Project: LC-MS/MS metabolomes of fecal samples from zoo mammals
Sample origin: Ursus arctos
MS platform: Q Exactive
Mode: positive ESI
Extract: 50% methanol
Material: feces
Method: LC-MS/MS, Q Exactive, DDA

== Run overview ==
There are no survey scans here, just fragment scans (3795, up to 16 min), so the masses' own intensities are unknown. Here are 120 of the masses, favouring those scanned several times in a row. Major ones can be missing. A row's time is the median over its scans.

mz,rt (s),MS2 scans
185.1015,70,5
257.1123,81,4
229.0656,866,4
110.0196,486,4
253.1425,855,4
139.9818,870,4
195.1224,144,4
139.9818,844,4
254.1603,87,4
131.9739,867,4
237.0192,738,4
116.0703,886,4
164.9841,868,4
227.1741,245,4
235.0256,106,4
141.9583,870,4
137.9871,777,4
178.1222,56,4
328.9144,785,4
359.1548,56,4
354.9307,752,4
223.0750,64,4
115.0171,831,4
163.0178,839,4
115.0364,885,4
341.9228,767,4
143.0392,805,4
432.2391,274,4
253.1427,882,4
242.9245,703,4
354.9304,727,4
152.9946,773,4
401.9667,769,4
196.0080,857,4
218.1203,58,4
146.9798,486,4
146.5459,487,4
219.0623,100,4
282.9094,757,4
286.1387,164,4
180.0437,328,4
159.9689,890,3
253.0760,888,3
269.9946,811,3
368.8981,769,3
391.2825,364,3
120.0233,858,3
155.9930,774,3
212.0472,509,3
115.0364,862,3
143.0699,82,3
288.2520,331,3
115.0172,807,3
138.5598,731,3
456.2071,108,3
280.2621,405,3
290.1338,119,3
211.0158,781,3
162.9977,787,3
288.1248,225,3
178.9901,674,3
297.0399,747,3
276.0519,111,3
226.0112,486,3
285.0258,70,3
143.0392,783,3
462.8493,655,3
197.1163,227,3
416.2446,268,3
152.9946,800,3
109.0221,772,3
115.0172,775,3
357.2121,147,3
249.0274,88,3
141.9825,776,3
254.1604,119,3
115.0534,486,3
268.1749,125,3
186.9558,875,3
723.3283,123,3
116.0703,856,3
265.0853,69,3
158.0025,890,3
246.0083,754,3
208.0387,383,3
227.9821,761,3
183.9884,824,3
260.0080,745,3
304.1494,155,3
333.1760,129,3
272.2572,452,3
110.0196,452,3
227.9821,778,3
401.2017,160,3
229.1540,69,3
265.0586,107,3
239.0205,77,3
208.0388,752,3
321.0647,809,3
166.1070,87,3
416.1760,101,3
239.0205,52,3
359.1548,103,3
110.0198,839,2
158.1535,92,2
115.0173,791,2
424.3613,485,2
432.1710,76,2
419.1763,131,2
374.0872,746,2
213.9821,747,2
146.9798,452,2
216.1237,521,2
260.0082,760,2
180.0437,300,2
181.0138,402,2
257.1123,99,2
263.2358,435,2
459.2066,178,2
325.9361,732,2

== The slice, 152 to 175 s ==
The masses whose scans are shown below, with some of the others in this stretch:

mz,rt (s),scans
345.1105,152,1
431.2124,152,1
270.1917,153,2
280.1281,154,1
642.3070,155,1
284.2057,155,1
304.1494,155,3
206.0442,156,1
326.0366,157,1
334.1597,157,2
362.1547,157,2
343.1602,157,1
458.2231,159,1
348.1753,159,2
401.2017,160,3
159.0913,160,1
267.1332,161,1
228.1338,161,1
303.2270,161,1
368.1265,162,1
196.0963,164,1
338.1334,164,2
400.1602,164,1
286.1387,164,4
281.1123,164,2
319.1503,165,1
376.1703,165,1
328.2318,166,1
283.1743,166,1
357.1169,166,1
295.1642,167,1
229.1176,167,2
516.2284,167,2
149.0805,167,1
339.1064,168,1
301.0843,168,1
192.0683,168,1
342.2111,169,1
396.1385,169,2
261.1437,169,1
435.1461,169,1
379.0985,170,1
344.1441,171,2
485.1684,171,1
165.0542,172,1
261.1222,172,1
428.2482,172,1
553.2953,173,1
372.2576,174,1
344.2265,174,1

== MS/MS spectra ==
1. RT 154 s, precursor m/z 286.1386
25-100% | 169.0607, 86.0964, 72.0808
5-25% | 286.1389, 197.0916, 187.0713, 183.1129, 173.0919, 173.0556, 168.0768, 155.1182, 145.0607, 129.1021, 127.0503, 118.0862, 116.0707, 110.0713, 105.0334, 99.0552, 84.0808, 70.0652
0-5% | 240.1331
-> Ion formula probably C12H20N3O5+.
Peaks:
  286.1389 C12H20N3O5+ precursor
  240.1331 C11H18N3O3+ loss of CH2O2
  197.0916 C9H13N2O3+ loss of C3H7NO2
  187.0713 C7H11N2O4+ loss of C5H9NO
  183.1129 C9H15N2O2+
  173.0919 C7H13N2O3+
  173.0556 C6H9N2O4+
  169.0607 C7H9N2O3+
  168.0768 C7H10N3O2+
  155.1182 C8H15N2O+
  145.0607 C5H9N2O3+
  129.1021 C6H13N2O+
  127.0503 C5H7N2O2+
  118.0862 C5H12NO2+
  116.0707 C5H10NO2+
  110.0713 C5H8N3+
  105.0334 C7H5O+
  99.0552 C4H7N2O+
  86.0964 C5H12N+
  84.0808 C5H10N+
  72.0808 C4H10N+
  70.0652 C4H8N+

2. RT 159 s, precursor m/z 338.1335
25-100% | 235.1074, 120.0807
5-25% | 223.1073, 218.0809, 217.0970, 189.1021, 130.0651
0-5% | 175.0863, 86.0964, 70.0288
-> [M+H]+ of C15H19N3O6; probably Asp-Phe-Gly, NC(CC(=O)O)C(=O)NC(Cc1ccccc1)C(=O)NCC(=O)O or a near isomer. Likely class: Polypeptides.
Peaks:
  235.1074 C12H15N2O3+
  223.1073 C11H15N2O3+
  218.0809 C12H12NO3+
  217.0970 C12H13N2O2+
  189.1021 C11H13N2O+
  175.0863 C10H11N2O+
  130.0651 C9H8N+
  120.0807 C8H10N+
  86.0964 C5H12N+
  70.0288 C3H4NO+

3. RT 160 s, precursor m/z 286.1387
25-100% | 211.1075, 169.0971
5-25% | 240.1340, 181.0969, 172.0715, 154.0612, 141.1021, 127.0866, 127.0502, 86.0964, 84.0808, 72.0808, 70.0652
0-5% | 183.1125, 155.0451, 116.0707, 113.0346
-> Likely formula C12H19N3O5 ([M+H]+, ion C12H20N3O5+). Likely class: Carboxylic acids and derivatives.
Ranked candidates for C12H19N3O5 [M+H]+:
  CC(C)CC1NC(=O)C(CC(=O)NCC(=O)O)NC1=O (in silico) (14%)
  none of these (86%)
Peaks:
  240.1340 C11H18N3O3+ loss of CH2O2
  211.1075 C10H15N2O3+ loss of C2H5NO2
  183.1125 C9H15N2O2+
  181.0969 C9H13N2O2+
  172.0715 C6H10N3O3+
  169.0971 C8H13N2O2+
  155.0451 C6H7N2O3+
  154.0612 C6H8N3O2+
  141.1021 C7H13N2O+
  127.0866 C6H11N2O+
  127.0502 C5H7N2O2+
  116.0707 C5H10NO2+
  113.0346 C4H5N2O2+
  86.0964 C5H12N+
  84.0808 C5H10N+
  72.0808 C4H10N+
  70.0652 C4H8N+

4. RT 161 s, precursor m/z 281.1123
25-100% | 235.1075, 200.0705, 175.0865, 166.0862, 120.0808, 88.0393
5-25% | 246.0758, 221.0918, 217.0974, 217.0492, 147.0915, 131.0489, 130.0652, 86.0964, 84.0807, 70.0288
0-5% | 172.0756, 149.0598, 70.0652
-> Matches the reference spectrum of Asp-Phe. Formula C13H16N2O5, ion [M+H]+, structure NC(CC(=O)O)C(=O)NC(Cc1ccccc1)C(=O)O. Belongs to Organic acids and derivatives > Carboxylic acids and derivatives.
Peaks:
  246.0758 C13H12NO4+ loss of H2O + NH3
  235.1075 C12H15N2O3+ loss of CH2O2
  221.0918 C11H13N2O3+ (*C(N)C(=O)NC(Cc1ccccc1)C(=O)O)
  217.0974 C12H13N2O2+ loss of CH2O2 + H2O
  200.0705 C12H10NO2+
  175.0865 C10H11N2O+
  172.0756 C11H10NO+
  166.0862 C9H12NO2+ (*NC(Cc1ccccc1)C(=O)O)
  149.0598 C9H9O2+ (*C(Cc1ccccc1)C(=O)O)
  147.0915 C9H11N2+
  131.0489 C9H7O+
  130.0652 C9H8N+
  120.0808 C8H10N+ phenylalanine immonium
  88.0393 C3H6NO2+
  70.0288 C3H4NO+

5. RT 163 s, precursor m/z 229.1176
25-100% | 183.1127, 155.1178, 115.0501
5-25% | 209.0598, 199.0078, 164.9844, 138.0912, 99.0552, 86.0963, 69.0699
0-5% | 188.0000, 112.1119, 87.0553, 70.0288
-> The ion is C10H17N2O4+. Likely class: Carboxylic acids and derivatives. May be an in-source fragment.
Peaks:
  183.1127 C9H15N2O2+ loss of CH2O2
  155.1178 C8H15N2O+ loss of C2H2O3
  138.0912 C8H12NO+ loss of C2H5NO3
  115.0501 C4H7N2O2+
  112.1119 C7H14N+
  99.0552 C4H7N2O+
  87.0553 C3H7N2O+
  86.0963 C5H12N+
  70.0288 C3H4NO+
  69.0699 C5H9+

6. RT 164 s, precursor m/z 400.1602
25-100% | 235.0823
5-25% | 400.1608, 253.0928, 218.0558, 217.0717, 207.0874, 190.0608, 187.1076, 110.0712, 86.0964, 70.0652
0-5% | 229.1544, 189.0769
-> The ion is C19H22N5O5+.
Peaks:
  400.1608 C19H22N5O5+ precursor
  253.0928 C10H13N4O4+
  235.0823 C10H11N4O3+
  218.0558 C10H8N3O3+
  217.0717 C10H9N4O2+
  207.0874 C9H11N4O2+
  190.0608 C9H8N3O2+
  189.0769 C9H9N4O+
  187.1076 C8H15N2O3+
  110.0712 C5H8N3+
  86.0964 C5H12N+
  70.0652 C4H8N+

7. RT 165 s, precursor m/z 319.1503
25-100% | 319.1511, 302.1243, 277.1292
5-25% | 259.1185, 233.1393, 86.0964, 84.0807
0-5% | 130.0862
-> Ion formula probably C14H19N6O3+.
Peaks:
  319.1511 C14H19N6O3+ precursor
  302.1243 C14H16N5O3+ loss of NH3
  277.1292 C13H17N4O3+ loss of CH2N2
  259.1185 C13H15N4O2+ loss of CH4N2O
  233.1393 C12H17N4O+ loss of C2H2N2O2
  130.0862 C6H12NO2+
  86.0964 C5H12N+
  84.0807 C5H10N+

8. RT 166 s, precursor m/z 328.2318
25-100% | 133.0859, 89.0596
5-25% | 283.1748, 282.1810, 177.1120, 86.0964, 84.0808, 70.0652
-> Likely formula C14H30O7 ([M+NH4]+, ion C14H34NO7+). Likely class: Organooxygen compounds.
Ranked candidates for C14H30O7 [M+NH4]+:
  CCOCCOCCOCCOCCOCCOCCO (48%)
  CCC(O)COCCOCCOCCOCCOCCO (3%)
  none of these (49%)
Peaks:
  283.1748 C12H27O7+ loss of C2H7N
  177.1120 C8H17O4+
  133.0859 C6H13O3+
  89.0596 C4H9O2+

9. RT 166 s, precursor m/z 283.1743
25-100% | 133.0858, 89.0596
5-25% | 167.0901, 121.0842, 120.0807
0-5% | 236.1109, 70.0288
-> Fragments with one fitting formula: 133.0858 C6H13O3+, 89.0596 C4H9O2+. Ranked ion formulas (unconfirmed): C12H27O7+, score 0.30. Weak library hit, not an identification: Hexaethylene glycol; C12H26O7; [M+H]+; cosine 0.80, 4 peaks.

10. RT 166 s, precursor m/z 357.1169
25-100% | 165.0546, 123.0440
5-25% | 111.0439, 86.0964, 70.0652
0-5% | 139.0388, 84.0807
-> Fragments with one fitting formula: 123.0440 C7H7O2+, 111.0439 C6H7O2+, 86.0964 C5H12N+, 70.0652 C4H8N+. No confident formula. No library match.

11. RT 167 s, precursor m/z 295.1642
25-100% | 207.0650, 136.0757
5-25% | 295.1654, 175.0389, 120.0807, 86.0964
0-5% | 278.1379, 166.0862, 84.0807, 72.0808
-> Tentatively Sinapoylputrescine, COc1cc(C=CC(=O)NCCCCN)cc(OC)c1O (C15H22N2O4, [M+H]+).
Ranked candidates for C15H22N2O4 [M+H]+:
  Sinapoylputrescine, COc1cc(C=CC(=O)NCCCCN)cc(OC)c1O (62%)
  none of these (38%)
Peaks:
  295.1654 C15H23N2O4+ precursor
  278.1379 C15H20NO4+ loss of NH3
  207.0650 C11H11O4+ loss of C4H12N2
  166.0862 C9H12NO2+
  136.0757 C8H10NO+
  120.0807 C8H10N+
  86.0964 C5H12N+
  84.0807 C5H10N+
  72.0808 C4H10N+

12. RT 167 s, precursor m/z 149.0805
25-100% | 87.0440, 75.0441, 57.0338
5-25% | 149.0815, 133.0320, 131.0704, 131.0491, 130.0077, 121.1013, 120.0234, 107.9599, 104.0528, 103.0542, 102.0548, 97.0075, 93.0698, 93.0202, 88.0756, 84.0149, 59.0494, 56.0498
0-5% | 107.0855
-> The ion is C6H13O4+.
Peaks:
  149.0815 C6H13O4+ precursor
  131.0704 C6H11O3+ loss of H2O
  87.0440 C4H7O2+ loss of C2H6O2
  75.0441 C3H7O2+ loss of C3H6O2
  59.0494 C3H7O+ loss of C3H6O3
  57.0338 C3H5O+ loss of C3H8O3

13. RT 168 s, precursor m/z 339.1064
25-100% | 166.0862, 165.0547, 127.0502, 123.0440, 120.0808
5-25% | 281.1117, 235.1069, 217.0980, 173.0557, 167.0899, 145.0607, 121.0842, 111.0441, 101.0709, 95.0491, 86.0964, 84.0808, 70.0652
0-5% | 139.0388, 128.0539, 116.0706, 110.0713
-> Fragments with one fitting formula: 173.0557 C6H9N2O4+, 145.0607 C5H9N2O3+, 127.0502 C5H7N2O2+, 123.0440 C7H7O2+, 120.0808 C8H10N+, 111.0441 C6H7O2+, 101.0709 C4H9N2O+, 95.0491 C6H7O+, 86.0964 C5H12N+, 84.0808 C5H10N+, 70.0652 C4H8N+. No confident formula. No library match.

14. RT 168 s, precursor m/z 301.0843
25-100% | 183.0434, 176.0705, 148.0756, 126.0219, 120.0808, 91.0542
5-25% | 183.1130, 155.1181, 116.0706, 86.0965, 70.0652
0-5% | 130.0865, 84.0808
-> Likely formula C12H16N2O5S ([M+H]+, ion C12H17N2O5S+). Likely class: Carboxylic acids and derivatives.
Ranked candidates for C12H16N2O5S [M+H]+:
  O=C(CNC(=O)Cc1ccccc1)NCCS(=O)(=O)O (in silico) (21%)
  none of these (79%)
Peaks:
  183.1130 C9H15N2O2+
  183.0434 C4H11N2O4S+
  176.0705 C10H10NO2+
  155.1181 C8H15N2O+
  148.0756 C9H10NO+
  130.0865 C6H12NO2+
  126.0219 C2H8NO3S+
  120.0808 C8H10N+
  116.0706 C5H10NO2+
  91.0542 C7H7+
  86.0965 C5H12N+
  84.0808 C5H10N+
  70.0652 C4H8N+

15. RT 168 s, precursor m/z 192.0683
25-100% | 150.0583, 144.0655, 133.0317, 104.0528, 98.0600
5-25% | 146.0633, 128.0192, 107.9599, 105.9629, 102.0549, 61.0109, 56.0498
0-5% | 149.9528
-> C7H13NO3S, seen as [M+H]+. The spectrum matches N-acetyl-dl-methionine, CSCCC(NC(C)=O)C(=O)O (MSI level 2). Alternative with the same formula: CCCC(=O)NC(CS)C(=O)O. Belongs to Carboxylic acids and derivatives.
Peaks:
  150.0583 C5H12NO2S+ loss of C2H2O
  146.0633 C6H12NOS+ loss of CH2O2
  144.0655 C6H10NO3+ loss of CH4S
  133.0317 C5H9O2S+ loss of C2H5NO
  104.0528 C4H10NS+ loss of C3H4O3
  102.0549 C4H8NO2+ loss of C3H6OS
  98.0600 C5H8NO+ loss of C2H6O2S
  61.0109 C2H5S+
  56.0498 C3H6N+

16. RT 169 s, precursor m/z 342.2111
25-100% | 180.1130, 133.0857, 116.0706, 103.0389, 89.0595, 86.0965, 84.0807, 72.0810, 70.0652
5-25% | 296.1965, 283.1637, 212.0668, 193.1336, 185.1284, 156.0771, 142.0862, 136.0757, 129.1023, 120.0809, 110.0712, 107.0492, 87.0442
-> Fragments with one fitting formula: 142.0862 C7H12NO2+, 136.0757 C8H10NO+, 133.0857 C6H13O3+, 129.1023 C6H13N2O+, 120.0809 C8H10N+, 116.0706 C5H10NO2+, 110.0712 C5H8N3+, 107.0492 C7H7O+, 103.0389 C4H7O3+, 89.0595 C4H9O2+, 87.0442 C4H7O2+, 86.0965 C5H12N+, 84.0807 C5H10N+, 72.0810 C4H10N+, 70.0652 C4H8N+. No confident formula. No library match.

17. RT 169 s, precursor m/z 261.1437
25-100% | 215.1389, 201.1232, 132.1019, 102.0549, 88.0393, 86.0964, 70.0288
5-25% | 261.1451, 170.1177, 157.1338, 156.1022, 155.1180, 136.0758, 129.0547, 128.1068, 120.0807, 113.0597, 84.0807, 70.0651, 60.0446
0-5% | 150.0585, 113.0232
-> Likely formula C11H20N2O5 ([M+H]+, ion C11H21N2O5+). Likely class: Carboxylic acids and derivatives.
Peaks:
  261.1451 C11H21N2O5+ precursor
  215.1389 C10H19N2O3+ loss of CH2O2
  201.1232 C9H17N2O3+ loss of C2H4O2
  170.1177 C9H16NO2+ loss of C2H5NO3
  157.1338 C8H17N2O+
  156.1022 C8H14NO2+
  155.1180 C8H15N2O+
  136.0758 C8H10NO+
  132.1019 C6H14NO2+
  129.0547 C6H9O3+
  128.1068 C7H14NO+
  120.0807 C8H10N+
  113.0597 C6H9O2+
  113.0232 C5H5O3+
  102.0549 C4H8NO2+
  88.0393 C3H6NO2+
  86.0964 C5H12N+
  84.0807 C5H10N+
  70.0651 C4H8N+
  70.0288 C3H4NO+
  60.0446 C2H6NO+

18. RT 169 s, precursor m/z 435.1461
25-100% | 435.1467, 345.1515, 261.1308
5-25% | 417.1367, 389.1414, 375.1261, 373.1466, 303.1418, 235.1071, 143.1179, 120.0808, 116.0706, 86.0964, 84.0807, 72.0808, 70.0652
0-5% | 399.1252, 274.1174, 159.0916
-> Precursor loses H2O to 417.1367, C2H4O2 to 375.1261. Ranked ion formulas (unconfirmed): C23H23N4O3S+, score 0.52. Top candidate: [M+H]+ of C23H22N4O3S. Assuming C23H23N4O3S+: assigned product ions: 417.1367 C23H21N4O2S+, 389.1414 C22H21N4OS+, 375.1261 C21H19N4OS+, 373.1466 C22H21N4S+, 274.1174 C14H16N3O3+, 235.1071 C12H15N2O3+, 159.0916 C10H11N2+, 143.1179 C7H15N2O+, 120.0808 C8H10N+, 116.0706 C5H10NO2+, 86.0964 C5H12N+, 84.0807 C5H10N+, 72.0808 C4H10N+, 70.0652 C4H8N+. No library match.

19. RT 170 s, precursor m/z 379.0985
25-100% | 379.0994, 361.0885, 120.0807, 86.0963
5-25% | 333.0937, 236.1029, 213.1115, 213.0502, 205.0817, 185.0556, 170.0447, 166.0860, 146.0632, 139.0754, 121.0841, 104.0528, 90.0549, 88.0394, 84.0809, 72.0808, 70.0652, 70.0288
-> Precursor loses H2O to 361.0885, CH2O2 to 333.0937. Fragments with one fitting formula: 120.0807 C8H10N+, 90.0549 C3H8NO2+, 88.0394 C3H6NO2+, 86.0963 C5H12N+, 84.0809 C5H10N+, 72.0808 C4H10N+, 70.0652 C4H8N+, 70.0288 C3H4NO+. Ranked ion formulas (unconfirmed): C14H23N2O6S2+, score 0.15. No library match.

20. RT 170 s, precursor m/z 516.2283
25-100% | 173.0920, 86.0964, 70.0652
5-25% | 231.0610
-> The ion is C21H34N5O10+. Likely class: Polypeptides.
Peaks:
  231.0610 C8H11N2O6+
  173.0920 C7H13N2O3+
  86.0964 C5H12N+
  70.0652 C4H8N+

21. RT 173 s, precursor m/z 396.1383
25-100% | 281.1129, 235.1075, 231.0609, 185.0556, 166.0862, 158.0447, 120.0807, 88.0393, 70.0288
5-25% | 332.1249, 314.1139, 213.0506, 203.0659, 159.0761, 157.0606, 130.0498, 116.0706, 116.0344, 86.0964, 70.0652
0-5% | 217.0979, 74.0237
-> Likely formula C17H21N3O8 ([M+H]+, ion C17H22N3O8+).
Ranked candidates for C17H21N3O8 [M+H]+:
  NC(CC(=O)NC(CC(=O)O)C(=O)NC(Cc1ccccc1)C(=O)O)C(=O)O (20%)
  Asp-Asp-Phe, NC(CC(=O)O)C(=O)NC(CC(=O)O)C(=O)NC(Cc1ccccc1)C(=O)O (16%)
  none of these (64%)
Peaks:
  332.1249 C16H18N3O5+ loss of CH2O2 + H2O
  314.1139 C16H16N3O4+
  281.1129 C13H17N2O5+
  235.1075 C12H15N2O3+
  231.0609 C8H11N2O6+
  217.0979 C12H13N2O2+
  213.0506 C8H9N2O5+
  203.0659 C7H11N2O5+
  185.0556 C7H9N2O4+
  166.0862 C9H12NO2+
  159.0761 C6H11N2O3+
  158.0447 C6H8NO4+
  157.0606 C6H9N2O3+
  130.0498 C5H8NO3+
  120.0807 C8H10N+
  116.0706 C5H10NO2+
  116.0344 C4H6NO3+
  88.0393 C3H6NO2+
  86.0964 C5H12N+
  74.0237 C2H4NO2+
  70.0652 C4H8N+
  70.0288 C3H4NO+

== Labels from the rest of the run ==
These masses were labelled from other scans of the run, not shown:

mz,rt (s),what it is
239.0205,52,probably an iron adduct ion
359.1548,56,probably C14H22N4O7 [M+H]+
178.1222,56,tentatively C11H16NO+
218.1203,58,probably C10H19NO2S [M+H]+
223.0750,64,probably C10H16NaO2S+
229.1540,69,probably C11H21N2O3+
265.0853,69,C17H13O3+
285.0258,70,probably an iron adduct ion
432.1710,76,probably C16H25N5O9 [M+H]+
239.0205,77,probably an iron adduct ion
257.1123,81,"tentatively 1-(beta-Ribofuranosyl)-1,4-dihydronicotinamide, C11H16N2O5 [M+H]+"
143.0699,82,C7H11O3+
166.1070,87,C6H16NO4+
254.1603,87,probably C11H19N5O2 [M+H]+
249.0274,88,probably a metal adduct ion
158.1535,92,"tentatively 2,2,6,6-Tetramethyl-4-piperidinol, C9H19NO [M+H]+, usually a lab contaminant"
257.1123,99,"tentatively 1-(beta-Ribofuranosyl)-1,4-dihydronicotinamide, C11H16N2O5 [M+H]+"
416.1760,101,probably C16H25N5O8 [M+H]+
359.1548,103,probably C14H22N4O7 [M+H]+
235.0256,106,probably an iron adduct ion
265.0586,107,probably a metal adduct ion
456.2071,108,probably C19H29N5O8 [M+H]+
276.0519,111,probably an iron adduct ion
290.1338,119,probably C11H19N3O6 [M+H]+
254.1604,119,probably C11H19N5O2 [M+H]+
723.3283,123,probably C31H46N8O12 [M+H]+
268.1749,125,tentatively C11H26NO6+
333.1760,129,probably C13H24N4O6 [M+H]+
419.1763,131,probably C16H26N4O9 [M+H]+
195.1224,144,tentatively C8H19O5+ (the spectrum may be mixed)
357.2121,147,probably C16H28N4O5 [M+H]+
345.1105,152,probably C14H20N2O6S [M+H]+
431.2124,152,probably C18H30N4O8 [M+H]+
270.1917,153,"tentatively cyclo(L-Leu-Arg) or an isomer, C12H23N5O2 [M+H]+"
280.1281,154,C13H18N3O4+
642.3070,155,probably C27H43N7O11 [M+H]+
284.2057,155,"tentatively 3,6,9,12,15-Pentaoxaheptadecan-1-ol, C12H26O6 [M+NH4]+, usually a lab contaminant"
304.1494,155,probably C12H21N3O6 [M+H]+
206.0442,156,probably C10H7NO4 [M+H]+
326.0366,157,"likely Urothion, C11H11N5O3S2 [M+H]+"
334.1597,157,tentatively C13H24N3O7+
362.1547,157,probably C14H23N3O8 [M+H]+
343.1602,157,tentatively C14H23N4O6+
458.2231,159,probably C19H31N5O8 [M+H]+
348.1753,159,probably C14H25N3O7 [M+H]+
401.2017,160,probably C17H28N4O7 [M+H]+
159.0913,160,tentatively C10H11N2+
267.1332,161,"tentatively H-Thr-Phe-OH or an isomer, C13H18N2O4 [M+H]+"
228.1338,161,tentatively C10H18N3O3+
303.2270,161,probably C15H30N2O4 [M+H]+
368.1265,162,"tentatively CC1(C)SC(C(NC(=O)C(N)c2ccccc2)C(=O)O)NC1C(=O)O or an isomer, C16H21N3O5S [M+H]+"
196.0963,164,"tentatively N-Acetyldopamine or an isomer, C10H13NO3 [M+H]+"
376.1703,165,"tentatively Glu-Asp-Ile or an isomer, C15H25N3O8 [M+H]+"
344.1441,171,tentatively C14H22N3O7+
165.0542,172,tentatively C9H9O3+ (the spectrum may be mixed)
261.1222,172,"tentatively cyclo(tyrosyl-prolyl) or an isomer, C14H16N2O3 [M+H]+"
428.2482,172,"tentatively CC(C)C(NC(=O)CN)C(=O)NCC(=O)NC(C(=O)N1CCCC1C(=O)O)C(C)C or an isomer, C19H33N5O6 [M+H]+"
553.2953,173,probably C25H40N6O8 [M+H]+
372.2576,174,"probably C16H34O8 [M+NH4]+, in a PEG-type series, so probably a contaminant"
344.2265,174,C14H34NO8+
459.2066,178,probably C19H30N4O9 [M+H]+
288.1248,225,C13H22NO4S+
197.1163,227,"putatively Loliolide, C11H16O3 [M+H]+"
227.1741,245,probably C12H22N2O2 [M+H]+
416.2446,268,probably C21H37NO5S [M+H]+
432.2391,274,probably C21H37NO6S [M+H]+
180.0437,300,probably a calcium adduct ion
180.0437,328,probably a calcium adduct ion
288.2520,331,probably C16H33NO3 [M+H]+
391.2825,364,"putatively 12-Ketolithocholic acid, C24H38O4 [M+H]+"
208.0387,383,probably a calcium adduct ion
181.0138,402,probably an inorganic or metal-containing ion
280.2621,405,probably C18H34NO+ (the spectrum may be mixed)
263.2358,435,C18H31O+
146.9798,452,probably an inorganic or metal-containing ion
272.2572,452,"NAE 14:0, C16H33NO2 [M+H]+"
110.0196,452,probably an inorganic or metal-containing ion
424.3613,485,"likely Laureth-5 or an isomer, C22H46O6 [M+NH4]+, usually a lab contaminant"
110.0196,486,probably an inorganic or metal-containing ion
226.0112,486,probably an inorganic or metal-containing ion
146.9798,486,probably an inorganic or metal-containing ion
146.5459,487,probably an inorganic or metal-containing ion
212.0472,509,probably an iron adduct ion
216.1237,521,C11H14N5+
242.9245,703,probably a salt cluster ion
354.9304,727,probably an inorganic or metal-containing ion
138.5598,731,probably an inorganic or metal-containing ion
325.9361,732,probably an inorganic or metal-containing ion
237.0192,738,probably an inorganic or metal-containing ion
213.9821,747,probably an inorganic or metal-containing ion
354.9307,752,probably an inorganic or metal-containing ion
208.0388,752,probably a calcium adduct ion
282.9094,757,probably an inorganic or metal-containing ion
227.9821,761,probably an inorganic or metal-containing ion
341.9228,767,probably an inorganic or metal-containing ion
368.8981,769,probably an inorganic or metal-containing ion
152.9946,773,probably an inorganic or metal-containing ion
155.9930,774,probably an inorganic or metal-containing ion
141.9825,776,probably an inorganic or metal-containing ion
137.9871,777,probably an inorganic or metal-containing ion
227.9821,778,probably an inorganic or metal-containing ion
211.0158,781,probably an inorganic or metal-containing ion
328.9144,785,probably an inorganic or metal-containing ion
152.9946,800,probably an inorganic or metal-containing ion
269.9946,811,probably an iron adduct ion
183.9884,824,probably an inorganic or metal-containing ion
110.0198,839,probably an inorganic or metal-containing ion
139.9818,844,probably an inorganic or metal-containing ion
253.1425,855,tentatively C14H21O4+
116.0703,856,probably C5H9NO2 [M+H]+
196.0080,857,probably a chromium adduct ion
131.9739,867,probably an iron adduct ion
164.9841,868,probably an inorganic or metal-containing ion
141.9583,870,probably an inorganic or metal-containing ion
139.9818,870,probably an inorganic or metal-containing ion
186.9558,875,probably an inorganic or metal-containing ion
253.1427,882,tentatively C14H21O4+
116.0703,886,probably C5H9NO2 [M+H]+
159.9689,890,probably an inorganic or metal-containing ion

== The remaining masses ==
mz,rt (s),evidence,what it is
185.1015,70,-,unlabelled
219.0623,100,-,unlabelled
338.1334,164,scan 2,"likely Asp-Phe-Gly or an isomer, C15H19N3O6 [M+H]+"
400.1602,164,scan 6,C19H22N5O5+
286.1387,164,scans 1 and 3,probably C12H19N3O5 [M+H]+
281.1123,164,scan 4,"putatively Asp-Phe, C13H16N2O5 [M+H]+"
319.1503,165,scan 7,tentatively C14H19N6O3+
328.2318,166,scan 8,"probably C14H30O7 [M+NH4]+, in a PEG-type series, so probably a contaminant"
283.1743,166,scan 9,unlabelled
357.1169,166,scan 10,unlabelled
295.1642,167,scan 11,"tentatively Sinapoylputrescine, C15H22N2O4 [M+H]+"
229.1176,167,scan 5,C10H17N2O4+
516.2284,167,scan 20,C21H34N5O10+
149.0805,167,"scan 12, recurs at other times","C6H13O4+ (perhaps background, or a peak's tail)"
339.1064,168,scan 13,unlabelled
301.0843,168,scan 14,probably C12H16N2O5S [M+H]+
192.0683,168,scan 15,"putatively N-acetyl-dl-methionine or an isomer, C7H13NO3S [M+H]+"
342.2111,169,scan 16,unlabelled
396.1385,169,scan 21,probably C17H21N3O8 [M+H]+
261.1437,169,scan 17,probably C11H20N2O5 [M+H]+
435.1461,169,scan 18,unlabelled
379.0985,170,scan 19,unlabelled
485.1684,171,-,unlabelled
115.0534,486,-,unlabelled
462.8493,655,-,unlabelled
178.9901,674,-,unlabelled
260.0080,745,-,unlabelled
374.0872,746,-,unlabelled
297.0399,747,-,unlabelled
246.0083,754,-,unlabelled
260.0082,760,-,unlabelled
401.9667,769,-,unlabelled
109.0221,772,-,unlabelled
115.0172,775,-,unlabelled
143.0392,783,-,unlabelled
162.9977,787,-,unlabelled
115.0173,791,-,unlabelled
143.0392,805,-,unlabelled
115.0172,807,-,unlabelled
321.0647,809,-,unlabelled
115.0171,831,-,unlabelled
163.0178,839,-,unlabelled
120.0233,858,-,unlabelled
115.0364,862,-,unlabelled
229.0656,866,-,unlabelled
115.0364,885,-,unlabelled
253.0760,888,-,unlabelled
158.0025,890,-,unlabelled